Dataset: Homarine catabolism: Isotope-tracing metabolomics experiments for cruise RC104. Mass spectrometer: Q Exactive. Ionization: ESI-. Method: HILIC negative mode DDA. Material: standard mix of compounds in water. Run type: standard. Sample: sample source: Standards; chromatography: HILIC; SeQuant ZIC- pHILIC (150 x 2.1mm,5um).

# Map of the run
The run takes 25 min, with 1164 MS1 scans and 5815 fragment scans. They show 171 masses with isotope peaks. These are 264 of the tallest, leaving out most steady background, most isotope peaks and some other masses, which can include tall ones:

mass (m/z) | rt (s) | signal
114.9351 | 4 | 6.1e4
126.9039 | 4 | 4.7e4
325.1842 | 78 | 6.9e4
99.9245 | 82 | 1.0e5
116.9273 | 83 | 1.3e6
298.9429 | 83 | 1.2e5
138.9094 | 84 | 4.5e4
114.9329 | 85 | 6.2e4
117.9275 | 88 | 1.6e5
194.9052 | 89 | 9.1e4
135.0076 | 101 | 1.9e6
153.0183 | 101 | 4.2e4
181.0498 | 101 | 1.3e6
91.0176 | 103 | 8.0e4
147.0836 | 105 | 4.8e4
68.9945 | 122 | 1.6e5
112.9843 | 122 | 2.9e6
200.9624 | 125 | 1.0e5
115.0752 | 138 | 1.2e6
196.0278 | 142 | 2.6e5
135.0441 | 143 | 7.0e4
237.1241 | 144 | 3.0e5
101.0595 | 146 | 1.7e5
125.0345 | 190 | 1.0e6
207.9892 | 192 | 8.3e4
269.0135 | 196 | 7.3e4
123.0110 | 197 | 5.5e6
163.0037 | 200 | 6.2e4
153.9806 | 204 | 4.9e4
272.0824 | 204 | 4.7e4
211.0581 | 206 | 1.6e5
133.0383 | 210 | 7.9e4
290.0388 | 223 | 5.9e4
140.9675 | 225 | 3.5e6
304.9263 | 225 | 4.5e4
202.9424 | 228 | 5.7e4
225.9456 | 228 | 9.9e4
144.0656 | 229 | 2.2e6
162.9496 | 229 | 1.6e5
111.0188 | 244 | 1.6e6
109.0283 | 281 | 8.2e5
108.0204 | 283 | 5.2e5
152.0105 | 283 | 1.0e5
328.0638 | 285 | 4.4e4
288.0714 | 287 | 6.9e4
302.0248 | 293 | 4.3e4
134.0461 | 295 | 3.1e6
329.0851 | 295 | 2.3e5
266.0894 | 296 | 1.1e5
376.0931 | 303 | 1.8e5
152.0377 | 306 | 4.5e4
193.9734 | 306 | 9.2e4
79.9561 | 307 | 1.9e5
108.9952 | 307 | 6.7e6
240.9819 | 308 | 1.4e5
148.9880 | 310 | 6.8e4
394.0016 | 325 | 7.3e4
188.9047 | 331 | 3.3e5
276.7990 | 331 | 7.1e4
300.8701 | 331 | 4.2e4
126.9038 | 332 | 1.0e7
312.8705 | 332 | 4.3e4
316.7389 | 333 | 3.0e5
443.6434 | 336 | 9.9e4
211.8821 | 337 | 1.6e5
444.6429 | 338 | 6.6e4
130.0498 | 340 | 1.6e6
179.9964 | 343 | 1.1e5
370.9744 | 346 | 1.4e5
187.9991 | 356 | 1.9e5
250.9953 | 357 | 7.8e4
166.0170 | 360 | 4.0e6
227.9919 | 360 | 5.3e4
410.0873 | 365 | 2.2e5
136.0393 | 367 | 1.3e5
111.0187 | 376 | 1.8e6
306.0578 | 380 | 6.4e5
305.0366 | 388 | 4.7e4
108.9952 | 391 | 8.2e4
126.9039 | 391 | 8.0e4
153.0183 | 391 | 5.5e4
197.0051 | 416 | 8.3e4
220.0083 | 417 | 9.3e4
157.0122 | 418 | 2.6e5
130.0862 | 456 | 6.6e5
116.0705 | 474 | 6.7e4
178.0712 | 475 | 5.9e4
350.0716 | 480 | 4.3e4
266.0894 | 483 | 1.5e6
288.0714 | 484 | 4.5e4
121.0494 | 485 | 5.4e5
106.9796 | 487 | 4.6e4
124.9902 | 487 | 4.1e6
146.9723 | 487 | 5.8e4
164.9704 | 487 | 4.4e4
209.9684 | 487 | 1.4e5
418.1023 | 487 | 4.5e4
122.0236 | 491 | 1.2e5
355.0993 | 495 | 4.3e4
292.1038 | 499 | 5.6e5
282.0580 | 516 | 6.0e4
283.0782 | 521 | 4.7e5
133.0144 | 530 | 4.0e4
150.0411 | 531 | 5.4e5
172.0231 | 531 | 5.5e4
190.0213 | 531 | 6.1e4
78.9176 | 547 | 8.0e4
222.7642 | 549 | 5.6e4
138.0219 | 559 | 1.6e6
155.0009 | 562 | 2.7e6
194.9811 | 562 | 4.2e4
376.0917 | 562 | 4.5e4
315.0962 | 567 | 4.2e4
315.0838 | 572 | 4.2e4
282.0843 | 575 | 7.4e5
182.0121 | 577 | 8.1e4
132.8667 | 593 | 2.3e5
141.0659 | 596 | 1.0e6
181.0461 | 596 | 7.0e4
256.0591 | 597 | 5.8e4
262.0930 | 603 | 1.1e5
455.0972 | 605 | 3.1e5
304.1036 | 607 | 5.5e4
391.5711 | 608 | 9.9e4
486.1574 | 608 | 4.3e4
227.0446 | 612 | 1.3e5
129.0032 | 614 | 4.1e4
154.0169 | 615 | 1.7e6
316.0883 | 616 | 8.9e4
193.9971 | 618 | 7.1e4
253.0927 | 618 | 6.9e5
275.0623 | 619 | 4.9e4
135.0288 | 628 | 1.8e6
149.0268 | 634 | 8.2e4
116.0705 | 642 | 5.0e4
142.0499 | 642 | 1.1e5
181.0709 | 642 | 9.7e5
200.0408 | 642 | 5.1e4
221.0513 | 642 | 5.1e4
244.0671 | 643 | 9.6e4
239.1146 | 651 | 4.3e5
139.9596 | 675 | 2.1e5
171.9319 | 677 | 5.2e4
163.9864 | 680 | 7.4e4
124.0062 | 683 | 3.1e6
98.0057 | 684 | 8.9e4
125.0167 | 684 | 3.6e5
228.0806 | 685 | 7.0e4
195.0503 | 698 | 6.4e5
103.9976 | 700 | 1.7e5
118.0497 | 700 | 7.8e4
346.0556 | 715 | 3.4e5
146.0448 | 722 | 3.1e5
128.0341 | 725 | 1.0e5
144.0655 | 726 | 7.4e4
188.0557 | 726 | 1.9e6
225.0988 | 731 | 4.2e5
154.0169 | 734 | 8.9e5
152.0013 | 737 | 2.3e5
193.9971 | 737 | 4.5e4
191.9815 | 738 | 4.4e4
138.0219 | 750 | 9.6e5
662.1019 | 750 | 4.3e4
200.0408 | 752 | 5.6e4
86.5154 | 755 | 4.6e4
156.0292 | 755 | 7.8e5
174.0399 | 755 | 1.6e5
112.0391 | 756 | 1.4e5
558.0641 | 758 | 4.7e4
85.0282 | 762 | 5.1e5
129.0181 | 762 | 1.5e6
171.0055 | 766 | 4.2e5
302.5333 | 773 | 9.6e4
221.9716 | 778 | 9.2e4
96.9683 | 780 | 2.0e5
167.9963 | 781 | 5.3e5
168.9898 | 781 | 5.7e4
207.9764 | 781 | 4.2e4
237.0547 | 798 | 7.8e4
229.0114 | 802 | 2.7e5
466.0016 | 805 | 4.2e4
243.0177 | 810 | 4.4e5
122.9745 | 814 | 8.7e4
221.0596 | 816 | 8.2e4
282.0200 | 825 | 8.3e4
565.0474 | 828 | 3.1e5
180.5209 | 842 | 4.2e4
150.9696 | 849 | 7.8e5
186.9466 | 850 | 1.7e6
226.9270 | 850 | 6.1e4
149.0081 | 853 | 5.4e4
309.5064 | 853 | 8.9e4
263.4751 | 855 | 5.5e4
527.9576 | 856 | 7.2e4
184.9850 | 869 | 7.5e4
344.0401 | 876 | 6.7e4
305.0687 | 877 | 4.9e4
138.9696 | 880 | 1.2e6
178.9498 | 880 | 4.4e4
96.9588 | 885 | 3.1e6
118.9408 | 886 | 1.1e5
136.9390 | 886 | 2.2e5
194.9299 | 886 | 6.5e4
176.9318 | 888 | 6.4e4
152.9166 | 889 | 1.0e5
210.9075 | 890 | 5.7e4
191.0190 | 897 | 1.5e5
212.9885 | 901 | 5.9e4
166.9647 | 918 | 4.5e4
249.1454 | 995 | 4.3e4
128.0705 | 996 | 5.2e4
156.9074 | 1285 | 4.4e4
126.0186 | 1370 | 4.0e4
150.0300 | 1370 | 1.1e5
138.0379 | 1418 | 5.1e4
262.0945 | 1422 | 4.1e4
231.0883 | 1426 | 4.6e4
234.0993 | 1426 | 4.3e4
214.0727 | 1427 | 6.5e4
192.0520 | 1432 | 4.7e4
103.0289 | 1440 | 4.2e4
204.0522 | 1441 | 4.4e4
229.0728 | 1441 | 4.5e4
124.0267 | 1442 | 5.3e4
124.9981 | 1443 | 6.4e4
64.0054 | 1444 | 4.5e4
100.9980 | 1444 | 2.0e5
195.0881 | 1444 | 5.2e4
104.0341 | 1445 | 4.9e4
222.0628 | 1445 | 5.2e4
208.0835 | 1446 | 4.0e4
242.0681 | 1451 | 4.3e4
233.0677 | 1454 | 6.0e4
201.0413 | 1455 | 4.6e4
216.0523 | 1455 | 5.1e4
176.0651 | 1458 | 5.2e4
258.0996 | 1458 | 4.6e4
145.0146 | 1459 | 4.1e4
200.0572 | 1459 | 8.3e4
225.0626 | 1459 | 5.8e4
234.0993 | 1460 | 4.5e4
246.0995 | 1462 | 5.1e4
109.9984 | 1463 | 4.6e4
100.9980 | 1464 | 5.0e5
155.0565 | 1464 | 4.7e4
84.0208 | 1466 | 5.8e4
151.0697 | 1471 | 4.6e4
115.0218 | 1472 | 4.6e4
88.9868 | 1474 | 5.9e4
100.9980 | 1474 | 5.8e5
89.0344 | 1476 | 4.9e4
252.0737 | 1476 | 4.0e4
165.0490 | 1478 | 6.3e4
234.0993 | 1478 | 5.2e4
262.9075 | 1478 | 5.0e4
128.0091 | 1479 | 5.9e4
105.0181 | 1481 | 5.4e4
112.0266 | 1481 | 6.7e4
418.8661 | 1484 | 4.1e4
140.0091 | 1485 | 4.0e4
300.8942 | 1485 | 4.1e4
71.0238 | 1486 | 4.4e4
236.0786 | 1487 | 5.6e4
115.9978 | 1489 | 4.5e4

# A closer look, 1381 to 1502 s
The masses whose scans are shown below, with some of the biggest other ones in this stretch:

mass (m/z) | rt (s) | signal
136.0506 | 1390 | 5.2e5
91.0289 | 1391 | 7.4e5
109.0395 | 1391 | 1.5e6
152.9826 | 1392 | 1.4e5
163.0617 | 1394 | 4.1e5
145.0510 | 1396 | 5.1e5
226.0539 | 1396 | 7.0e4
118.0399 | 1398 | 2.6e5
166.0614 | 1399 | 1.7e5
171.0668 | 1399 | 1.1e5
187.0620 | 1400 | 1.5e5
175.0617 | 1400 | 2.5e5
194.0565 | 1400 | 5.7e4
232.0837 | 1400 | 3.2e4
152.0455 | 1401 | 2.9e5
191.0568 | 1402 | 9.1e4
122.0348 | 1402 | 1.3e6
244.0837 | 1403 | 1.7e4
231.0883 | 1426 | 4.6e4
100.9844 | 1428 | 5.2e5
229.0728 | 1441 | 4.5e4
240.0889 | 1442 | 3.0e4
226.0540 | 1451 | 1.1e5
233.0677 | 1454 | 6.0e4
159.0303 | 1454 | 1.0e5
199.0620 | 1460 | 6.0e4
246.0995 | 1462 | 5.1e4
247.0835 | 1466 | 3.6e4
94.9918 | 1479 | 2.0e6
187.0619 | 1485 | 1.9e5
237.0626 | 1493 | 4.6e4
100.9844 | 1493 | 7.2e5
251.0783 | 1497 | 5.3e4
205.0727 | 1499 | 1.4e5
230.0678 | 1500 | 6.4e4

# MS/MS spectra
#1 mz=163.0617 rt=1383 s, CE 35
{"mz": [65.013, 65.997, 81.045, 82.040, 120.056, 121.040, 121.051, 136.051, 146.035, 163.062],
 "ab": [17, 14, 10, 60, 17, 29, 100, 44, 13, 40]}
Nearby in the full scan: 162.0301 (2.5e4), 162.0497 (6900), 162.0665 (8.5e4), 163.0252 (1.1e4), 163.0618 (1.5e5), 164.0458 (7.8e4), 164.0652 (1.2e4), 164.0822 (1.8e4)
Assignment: Neutral losses: C2H2O to 121.051, HNCO to 120.056. Small ions: 121.051 C5H5N4-, 120.056 C6H6N3-, 82.040 C3H4N3-, 81.045 C4H5N2-.

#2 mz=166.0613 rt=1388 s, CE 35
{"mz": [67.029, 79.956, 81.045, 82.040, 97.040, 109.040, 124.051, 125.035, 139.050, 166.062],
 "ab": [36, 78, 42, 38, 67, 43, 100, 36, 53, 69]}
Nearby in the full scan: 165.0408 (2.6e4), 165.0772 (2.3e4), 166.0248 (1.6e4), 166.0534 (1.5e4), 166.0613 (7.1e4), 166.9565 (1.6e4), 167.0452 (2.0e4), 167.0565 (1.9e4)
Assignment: Small ions: 125.035 C5H5N2O2-, 124.051 C5H6N3O-, 109.040 C5H5N2O-, 97.040 C4H5N2O-, 82.040 C3H4N3-, 81.045 C4H5N2-, 67.029 C3H3N2-.

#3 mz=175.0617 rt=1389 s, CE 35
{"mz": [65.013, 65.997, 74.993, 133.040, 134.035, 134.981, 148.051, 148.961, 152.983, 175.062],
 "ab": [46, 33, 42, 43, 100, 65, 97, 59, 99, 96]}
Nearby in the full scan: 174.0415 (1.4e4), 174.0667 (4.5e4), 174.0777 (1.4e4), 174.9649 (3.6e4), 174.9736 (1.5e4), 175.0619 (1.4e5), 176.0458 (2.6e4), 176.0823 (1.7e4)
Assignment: Unassigned.

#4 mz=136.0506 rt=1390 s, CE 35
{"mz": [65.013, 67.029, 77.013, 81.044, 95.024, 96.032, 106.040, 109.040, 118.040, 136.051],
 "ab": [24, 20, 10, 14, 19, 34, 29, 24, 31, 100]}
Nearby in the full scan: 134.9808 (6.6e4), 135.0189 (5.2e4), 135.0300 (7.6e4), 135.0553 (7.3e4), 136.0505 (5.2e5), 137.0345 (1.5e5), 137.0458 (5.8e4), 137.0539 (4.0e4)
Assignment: Neutral losses: H2O to 118.040, HCN to 109.040, CH2O to 106.040. Small ions: 118.040 C6H4N3-, 109.040 C5H5N2O-, 106.040 C5H4N3-, 95.024 C4H3N2O-, 81.044 C4H5N2-, 67.029 C3H3N2-.

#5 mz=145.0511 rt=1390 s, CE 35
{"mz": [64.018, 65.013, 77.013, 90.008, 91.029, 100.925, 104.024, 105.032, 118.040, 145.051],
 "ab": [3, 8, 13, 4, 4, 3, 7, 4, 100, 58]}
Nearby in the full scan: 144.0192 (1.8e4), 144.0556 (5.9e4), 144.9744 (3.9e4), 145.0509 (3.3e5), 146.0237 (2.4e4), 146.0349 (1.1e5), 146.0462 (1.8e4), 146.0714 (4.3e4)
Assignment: Likely formula C7H6N4 ([M-H]-, ion C7H5N4-). Confidence 0.79.
Peak assignments: 65.013 C3HN2- (C4H4N2 lost) | 77.013 C4HN2- (C3H4N2 lost) | 90.008 C4N3- (C3H5N lost) | 118.040 C6H4N3- (HCN lost) | 145.051 precursor

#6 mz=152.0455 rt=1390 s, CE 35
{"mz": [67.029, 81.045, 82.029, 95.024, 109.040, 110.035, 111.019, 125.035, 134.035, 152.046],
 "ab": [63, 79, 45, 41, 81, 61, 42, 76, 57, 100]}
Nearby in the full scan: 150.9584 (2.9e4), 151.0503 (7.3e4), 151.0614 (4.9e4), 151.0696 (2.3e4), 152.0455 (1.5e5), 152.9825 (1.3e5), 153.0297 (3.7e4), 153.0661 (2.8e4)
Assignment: Best ion formula, uncertain: C6H6N3O2-. Confidence 0.77.
Peak assignments: 67.029 C3H3N2- (C3H3NO2 lost) | 81.045 C4H5N2- (C2HNO2 lost) | 82.029 C4H4NO- (C2H2N2O lost) | 95.024 C4H3N2O- (C2H3NO lost) | 109.040 C5H5N2O- (HNCO lost) | 110.035 C4H4N3O- (C2H2O lost) | 111.019 C4H3N2O2- (C2H3N lost) | 125.035 C5H5N2O2- (HCN lost) | 134.035 C6H4N3O- (H2O lost) | 152.046 precursor

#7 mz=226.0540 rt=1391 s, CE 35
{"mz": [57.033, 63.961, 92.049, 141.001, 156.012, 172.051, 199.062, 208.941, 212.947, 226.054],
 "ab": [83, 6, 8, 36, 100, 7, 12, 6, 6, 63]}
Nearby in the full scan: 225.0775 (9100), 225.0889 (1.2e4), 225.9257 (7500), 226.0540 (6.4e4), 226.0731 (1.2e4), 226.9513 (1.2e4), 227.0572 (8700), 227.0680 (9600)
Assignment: Small ions: 92.049 C6H6N-, 57.033 C3H5O-.

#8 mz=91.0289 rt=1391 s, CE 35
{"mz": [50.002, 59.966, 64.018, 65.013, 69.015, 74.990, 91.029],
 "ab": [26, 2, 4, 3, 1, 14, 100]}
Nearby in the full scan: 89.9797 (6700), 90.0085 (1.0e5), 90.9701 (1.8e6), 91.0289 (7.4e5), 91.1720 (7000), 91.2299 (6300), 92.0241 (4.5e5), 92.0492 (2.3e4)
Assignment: Small ions: 64.018 C4H2N-. The spectrum may be mixed.

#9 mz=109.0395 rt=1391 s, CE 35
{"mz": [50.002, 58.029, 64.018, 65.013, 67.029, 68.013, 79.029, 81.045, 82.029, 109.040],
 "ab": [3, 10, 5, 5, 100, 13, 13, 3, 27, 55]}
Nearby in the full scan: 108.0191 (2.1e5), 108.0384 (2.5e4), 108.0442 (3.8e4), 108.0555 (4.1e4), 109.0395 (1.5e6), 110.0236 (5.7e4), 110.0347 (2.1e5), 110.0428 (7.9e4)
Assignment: Neutral losses: HCN to 82.029, CH2O to 79.029, C2H2O to 67.029. Small ions: 82.029 C4H4NO-, 79.029 C4H3N2-, 68.013 C3H2NO-, 67.029 C3H3N2-, 64.018 C4H2N-.

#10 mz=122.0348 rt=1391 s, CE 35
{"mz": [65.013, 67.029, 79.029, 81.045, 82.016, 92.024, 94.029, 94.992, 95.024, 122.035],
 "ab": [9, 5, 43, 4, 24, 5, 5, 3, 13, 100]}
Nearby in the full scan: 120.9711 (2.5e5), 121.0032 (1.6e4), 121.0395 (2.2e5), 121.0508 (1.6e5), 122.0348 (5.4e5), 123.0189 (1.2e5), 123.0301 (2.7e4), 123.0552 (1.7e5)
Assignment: Neutral losses: HCN to 95.024, CH2O to 92.024, HNCO to 79.029. Small ions: 95.024 C4H3N2O-, 94.029 C5H4NO-, 92.024 C4H2N3-, 79.029 C4H3N2-, 67.029 C3H3N2-.

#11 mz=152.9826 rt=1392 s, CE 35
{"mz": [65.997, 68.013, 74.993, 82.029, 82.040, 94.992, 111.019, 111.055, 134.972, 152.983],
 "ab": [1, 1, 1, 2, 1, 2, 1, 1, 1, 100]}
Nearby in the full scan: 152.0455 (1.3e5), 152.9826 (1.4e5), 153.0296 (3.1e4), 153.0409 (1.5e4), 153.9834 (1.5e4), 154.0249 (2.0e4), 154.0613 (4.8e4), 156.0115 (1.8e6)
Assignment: Best ion formula, uncertain: C6HO5-. Possibly formed in the source.

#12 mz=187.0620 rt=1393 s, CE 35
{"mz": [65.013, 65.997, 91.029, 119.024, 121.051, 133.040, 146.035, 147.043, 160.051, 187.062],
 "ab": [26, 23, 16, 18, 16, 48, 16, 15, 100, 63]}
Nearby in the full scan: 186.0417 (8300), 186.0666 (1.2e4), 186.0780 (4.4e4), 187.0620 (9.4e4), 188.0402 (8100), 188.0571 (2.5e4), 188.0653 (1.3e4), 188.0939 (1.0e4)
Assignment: Small ions: 121.051 C5H5N4-, 91.029 C5H3N2-.

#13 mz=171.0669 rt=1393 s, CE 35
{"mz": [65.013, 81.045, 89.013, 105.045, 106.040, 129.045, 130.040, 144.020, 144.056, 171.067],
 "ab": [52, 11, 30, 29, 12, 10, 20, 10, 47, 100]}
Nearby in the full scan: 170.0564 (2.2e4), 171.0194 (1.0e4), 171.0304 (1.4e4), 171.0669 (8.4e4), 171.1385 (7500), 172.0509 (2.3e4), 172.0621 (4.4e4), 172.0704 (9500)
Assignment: Best ion formula, uncertain: C9H7N4-. This spectrum alone may not be enough to confirm it. Confidence 0.61.
Structure candidates for C9H8N4 [M-H]-, most likely first: 2-(2-phenylhydrazinyl)propanedinitrile, N#CC(C#N)NNc1ccccc1 0.11 | CC(CC(C#N)C#N)C(C#N)C#N (in silico) 0.04 | 2-ethylpropane-1,1,3,3-tetracarbonitrile, CCC(C(C#N)C#N)C(C#N)C#N 0.03 | not listed 0.82
Peak assignments: 65.013 C3HN2- (C6H6N2 lost) | 105.045 C6H5N2- (C3H2N2 lost) | 106.040 C5H4N3- (C4H3N lost) | 129.045 C8H5N2- (CH2N2 lost) | 130.040 C7H4N3- (C2H3N lost) | 144.056 C8H6N3- (HCN lost) | 171.067 precursor

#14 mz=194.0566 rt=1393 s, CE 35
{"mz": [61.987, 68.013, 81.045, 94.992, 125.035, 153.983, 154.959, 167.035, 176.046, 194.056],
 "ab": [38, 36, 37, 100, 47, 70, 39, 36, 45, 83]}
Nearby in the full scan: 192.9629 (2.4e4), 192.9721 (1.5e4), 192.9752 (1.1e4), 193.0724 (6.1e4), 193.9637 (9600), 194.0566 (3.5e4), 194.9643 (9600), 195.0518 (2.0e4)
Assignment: Best ion formula, uncertain: C8H8N3O3-. A better scan would help confirm this. Confidence 0.76.
Peak assignments: 68.013 C3H2NO- (C5H6N2O2 lost) | 81.045 C4H5N2- (C4H3NO3 lost) | 125.035 C5H5N2O2- (C3H3NO lost) | 194.056 precursor

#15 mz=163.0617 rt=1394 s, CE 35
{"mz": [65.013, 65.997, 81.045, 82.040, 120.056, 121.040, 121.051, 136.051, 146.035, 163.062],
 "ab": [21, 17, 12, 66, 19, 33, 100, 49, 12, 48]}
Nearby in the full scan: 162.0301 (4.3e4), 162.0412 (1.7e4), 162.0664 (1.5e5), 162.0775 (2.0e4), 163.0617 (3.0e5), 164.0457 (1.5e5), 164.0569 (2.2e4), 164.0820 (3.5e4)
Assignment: Neutral losses: C2H2O to 121.051, HNCO to 120.056. Small ions: 121.051 C5H5N4-, 120.056 C6H6N3-, 82.040 C3H4N3-, 81.045 C4H5N2-.

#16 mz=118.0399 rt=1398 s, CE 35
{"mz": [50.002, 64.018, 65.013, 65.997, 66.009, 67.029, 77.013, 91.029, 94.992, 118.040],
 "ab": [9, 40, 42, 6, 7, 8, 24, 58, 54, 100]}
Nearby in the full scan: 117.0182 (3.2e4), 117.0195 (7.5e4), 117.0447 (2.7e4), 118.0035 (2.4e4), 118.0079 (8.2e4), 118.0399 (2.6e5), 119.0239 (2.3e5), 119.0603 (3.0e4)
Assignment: Neutral losses: HCN to 91.029. Small ions: 91.029 C5H3N2-, 64.018 C4H2N-.

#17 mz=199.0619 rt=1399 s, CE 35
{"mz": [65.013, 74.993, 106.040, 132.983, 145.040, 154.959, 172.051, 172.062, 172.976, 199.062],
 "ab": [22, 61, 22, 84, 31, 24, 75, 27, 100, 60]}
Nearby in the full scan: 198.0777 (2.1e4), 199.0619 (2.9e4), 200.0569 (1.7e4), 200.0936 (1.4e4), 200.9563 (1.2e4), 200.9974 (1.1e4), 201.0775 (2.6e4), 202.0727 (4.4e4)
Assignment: Small ions: 106.040 C5H4N3-.

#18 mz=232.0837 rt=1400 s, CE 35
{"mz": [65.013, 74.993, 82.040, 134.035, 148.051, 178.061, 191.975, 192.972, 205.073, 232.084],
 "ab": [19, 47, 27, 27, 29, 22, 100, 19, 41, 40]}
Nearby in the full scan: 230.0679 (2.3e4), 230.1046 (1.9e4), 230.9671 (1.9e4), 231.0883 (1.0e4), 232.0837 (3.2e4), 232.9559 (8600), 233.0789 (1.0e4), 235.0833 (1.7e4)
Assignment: Small ions: 82.040 C3H4N3-.

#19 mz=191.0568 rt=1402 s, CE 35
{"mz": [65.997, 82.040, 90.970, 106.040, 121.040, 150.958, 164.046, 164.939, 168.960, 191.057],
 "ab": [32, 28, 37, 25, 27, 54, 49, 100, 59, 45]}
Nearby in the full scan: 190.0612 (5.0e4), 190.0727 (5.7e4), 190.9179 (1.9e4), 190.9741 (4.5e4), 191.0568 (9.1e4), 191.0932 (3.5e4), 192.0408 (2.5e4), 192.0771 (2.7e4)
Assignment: Best ion formula, uncertain: C8H7N4O2-. Another ion of the same compound would help confirm this. Confidence 0.75. The spectrum may be mixed.
Peak assignments: 65.997 C3NO- (C5H7N3O lost) | 82.040 C3H4N3- (C5H3NO2 lost) | 106.040 C5H4N3- (C3H3NO2 lost) | 121.040 C6H5N2O- (C2H2N2O lost) | 164.046 C7H6N3O2- (HCN lost) | 191.057 precursor

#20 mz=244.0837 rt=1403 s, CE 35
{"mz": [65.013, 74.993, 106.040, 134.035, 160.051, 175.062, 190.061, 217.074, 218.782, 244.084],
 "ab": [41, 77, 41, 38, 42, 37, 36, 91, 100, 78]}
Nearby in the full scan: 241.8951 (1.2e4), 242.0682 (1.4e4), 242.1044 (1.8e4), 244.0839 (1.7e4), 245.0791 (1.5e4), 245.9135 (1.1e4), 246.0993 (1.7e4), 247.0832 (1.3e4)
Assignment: Small ions: 106.040 C5H4N3-.

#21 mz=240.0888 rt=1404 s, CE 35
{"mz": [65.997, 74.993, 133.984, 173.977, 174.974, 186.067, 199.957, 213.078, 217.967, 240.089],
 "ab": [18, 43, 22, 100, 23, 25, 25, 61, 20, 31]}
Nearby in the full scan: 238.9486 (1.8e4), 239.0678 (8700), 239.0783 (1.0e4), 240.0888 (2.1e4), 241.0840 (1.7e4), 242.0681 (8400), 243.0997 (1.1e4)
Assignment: Not annotated.

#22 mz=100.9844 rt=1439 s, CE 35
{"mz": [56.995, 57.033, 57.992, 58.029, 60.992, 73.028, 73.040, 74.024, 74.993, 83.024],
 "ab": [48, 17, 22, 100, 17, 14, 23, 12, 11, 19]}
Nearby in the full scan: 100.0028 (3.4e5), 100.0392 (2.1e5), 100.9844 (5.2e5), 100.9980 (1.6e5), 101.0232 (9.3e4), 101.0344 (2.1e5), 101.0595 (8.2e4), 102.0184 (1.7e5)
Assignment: Neutral losses: CO2 to 56.995. The spectrum may be mixed.

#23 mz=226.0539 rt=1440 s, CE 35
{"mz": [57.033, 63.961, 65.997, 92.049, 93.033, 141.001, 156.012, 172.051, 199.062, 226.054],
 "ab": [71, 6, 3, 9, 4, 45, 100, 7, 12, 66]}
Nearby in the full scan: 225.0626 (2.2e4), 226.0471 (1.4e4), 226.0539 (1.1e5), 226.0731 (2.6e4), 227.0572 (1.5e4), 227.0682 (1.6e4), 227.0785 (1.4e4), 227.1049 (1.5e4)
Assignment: Small ions: 92.049 C6H6N-, 57.033 C3H5O-.

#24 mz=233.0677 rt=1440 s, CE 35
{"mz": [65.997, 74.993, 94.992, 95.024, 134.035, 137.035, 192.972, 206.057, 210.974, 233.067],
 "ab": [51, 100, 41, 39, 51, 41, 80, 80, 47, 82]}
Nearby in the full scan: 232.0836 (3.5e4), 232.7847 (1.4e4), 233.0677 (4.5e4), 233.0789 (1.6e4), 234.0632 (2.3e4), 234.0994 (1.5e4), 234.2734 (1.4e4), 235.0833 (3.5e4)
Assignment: Small ions: 95.024 C4H3N2O-.

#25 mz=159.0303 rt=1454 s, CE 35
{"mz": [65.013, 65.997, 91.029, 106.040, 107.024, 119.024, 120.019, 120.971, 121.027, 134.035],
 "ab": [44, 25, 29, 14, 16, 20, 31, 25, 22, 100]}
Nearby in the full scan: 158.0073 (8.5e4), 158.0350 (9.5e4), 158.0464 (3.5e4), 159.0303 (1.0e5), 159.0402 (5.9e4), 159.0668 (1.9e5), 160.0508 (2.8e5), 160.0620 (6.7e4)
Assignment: Small ions: 91.029 C5H3N2-. The spectrum may be mixed.

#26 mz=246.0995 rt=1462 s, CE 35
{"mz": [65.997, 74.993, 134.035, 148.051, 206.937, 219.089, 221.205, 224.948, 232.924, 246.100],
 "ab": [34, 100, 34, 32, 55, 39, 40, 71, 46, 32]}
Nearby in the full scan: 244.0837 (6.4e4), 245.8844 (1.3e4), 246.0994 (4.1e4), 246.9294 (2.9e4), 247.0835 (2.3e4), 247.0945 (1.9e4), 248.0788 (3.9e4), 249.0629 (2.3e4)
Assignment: No confident match or formula.

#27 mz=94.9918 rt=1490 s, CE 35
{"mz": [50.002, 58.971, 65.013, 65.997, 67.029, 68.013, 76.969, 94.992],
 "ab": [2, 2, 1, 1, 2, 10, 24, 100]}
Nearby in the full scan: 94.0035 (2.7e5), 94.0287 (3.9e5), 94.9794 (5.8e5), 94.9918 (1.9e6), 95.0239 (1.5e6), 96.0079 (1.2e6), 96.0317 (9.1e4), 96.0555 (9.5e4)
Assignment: Unknown. The spectrum may be mixed.

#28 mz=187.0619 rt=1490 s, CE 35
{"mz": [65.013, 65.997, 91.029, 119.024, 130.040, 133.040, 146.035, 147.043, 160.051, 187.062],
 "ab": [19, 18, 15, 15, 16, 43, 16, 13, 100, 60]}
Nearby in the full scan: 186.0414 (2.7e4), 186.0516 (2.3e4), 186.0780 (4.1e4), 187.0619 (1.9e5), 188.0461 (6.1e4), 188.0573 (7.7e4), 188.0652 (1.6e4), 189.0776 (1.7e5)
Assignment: Small ions: 130.040 C7H4N3-, 91.029 C5H3N2-.

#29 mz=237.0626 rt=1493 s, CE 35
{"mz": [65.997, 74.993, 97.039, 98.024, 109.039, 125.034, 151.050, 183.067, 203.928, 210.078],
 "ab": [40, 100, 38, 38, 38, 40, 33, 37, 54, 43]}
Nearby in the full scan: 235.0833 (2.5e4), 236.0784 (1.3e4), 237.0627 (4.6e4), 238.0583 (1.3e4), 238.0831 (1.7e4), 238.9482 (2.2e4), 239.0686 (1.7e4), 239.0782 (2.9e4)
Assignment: Best ion formula, uncertain: C9H9N4O4-. Confidence 0.52.
Peak assignments: 65.997 C3NO- (C6H9N3O3 lost) | 97.039 C4H5N2O- (C5H4N2O3 lost) | 98.024 C4H4NO2- (C5H5N3O2 lost) | 109.039 C5H5N2O- (C4H4N2O3 lost) | 125.034 C5H5N2O2- (C4H4N2O2 lost) | 151.050 C7H7N2O2- (C2H2N2O2 lost)

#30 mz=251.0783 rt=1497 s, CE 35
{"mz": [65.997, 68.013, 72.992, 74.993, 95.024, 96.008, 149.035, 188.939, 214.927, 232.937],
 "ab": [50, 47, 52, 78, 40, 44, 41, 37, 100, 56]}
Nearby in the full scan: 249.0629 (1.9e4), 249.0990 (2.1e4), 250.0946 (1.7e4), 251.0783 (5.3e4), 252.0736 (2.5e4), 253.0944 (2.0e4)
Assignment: Best ion formula, uncertain: C10H11N4O4-. Confidence 0.66.
Peak assignments: 65.997 C3NO- (C7H11N3O3 lost) | 68.013 C3H2NO- (C7H9N3O3 lost) | 72.992 C2HO3- (C8H10N4O lost) | 95.024 C4H3N2O- (C6H8N2O3 lost) | 96.008 C4H2NO2- (C6H9N3O2 lost) | 149.035 C7H5N2O2- (C3H6N2O2 lost)

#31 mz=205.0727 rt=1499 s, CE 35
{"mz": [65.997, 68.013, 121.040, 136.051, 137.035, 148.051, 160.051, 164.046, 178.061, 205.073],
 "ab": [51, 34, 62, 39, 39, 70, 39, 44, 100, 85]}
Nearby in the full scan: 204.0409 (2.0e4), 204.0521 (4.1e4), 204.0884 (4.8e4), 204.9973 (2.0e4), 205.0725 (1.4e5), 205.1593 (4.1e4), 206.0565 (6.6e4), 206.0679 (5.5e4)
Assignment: Best ion formula, uncertain: C9H9N4O2-. This spectrum alone may not be enough to confirm it. Confidence 0.78.
Peak assignments: 65.997 C3NO- (C6H9N3O lost) | 68.013 C3H2NO- (C6H7N3O lost) | 121.040 C6H5N2O- (C3H4N2O lost) | 136.051 C6H6N3O- (C3H3NO lost) | 137.035 C6H5N2O2- (C3H4N2 lost) | 148.051 C7H6N3O- (C2H3NO lost) | 160.051 C8H6N3O- (CH3NO lost) | 205.073 precursor

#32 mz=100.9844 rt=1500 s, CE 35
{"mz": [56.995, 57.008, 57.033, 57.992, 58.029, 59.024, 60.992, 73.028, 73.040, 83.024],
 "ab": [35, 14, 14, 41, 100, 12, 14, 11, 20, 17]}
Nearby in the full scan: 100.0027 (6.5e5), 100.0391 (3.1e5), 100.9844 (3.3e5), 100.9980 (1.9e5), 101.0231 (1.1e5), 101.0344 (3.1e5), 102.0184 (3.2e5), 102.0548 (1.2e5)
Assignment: Neutral losses: CO2 to 56.995. The spectrum may be mixed.

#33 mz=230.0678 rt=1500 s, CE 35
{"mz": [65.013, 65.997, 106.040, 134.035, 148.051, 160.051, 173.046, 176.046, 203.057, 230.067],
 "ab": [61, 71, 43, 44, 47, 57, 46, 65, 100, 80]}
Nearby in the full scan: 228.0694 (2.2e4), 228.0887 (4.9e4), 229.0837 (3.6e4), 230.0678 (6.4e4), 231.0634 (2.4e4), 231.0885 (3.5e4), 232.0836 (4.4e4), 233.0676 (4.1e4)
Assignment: Small ions: 106.040 C5H4N3-.

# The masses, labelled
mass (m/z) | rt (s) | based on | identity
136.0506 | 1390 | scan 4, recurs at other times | no label (perhaps background, or a peak's tail)
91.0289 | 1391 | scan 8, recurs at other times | no label (perhaps background, or a peak's tail)
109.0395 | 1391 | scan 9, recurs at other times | no label (perhaps background, or a peak's tail)
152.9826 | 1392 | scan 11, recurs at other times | tentatively C6HO5- (perhaps background, or a peak's tail)
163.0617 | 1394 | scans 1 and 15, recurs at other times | no label (perhaps background, or a peak's tail)
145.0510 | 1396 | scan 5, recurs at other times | probably C7H6N4 [M-H]- (perhaps background, or a peak's tail)
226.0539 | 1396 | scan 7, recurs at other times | no label (perhaps background, or a peak's tail)
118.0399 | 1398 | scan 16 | no label
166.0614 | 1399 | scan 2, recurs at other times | no label (perhaps background, or a peak's tail)
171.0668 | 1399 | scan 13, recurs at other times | tentatively C9H7N4- (perhaps background, or a peak's tail)
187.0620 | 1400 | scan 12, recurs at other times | no label (perhaps background, or a peak's tail)
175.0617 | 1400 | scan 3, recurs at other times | no label (perhaps background, or a peak's tail)
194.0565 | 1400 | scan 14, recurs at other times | tentatively C8H8N3O3- (perhaps background, or a peak's tail)
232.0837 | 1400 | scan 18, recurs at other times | no label (perhaps background, or a peak's tail)
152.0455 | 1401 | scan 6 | tentatively C6H6N3O2-
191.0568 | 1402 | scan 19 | tentatively C8H7N4O2- (the spectrum may be mixed)
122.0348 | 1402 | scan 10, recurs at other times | no label (perhaps background, or a peak's tail)
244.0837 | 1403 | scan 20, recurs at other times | no label (perhaps background, or a peak's tail)
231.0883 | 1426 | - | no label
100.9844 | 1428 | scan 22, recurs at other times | no label (perhaps background, or a peak's tail)
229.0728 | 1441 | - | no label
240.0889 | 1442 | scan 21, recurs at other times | no label (perhaps background, or a peak's tail)
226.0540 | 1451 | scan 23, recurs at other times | no label (perhaps background, or a peak's tail)
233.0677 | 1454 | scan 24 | no label
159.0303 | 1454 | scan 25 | no label
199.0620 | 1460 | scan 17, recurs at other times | no label (perhaps background, or a peak's tail)
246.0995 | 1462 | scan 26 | no label
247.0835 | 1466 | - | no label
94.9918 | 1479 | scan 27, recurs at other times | no label (perhaps background, or a peak's tail)
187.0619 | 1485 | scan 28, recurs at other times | no label (perhaps background, or a peak's tail)
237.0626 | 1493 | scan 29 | tentatively C9H9N4O4-
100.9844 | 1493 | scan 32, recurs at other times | no label (perhaps background, or a peak's tail)
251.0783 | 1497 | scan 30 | tentatively C10H11N4O4-
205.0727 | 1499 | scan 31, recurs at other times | tentatively C9H9N4O2- (perhaps background, or a peak's tail)
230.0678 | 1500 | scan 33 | no label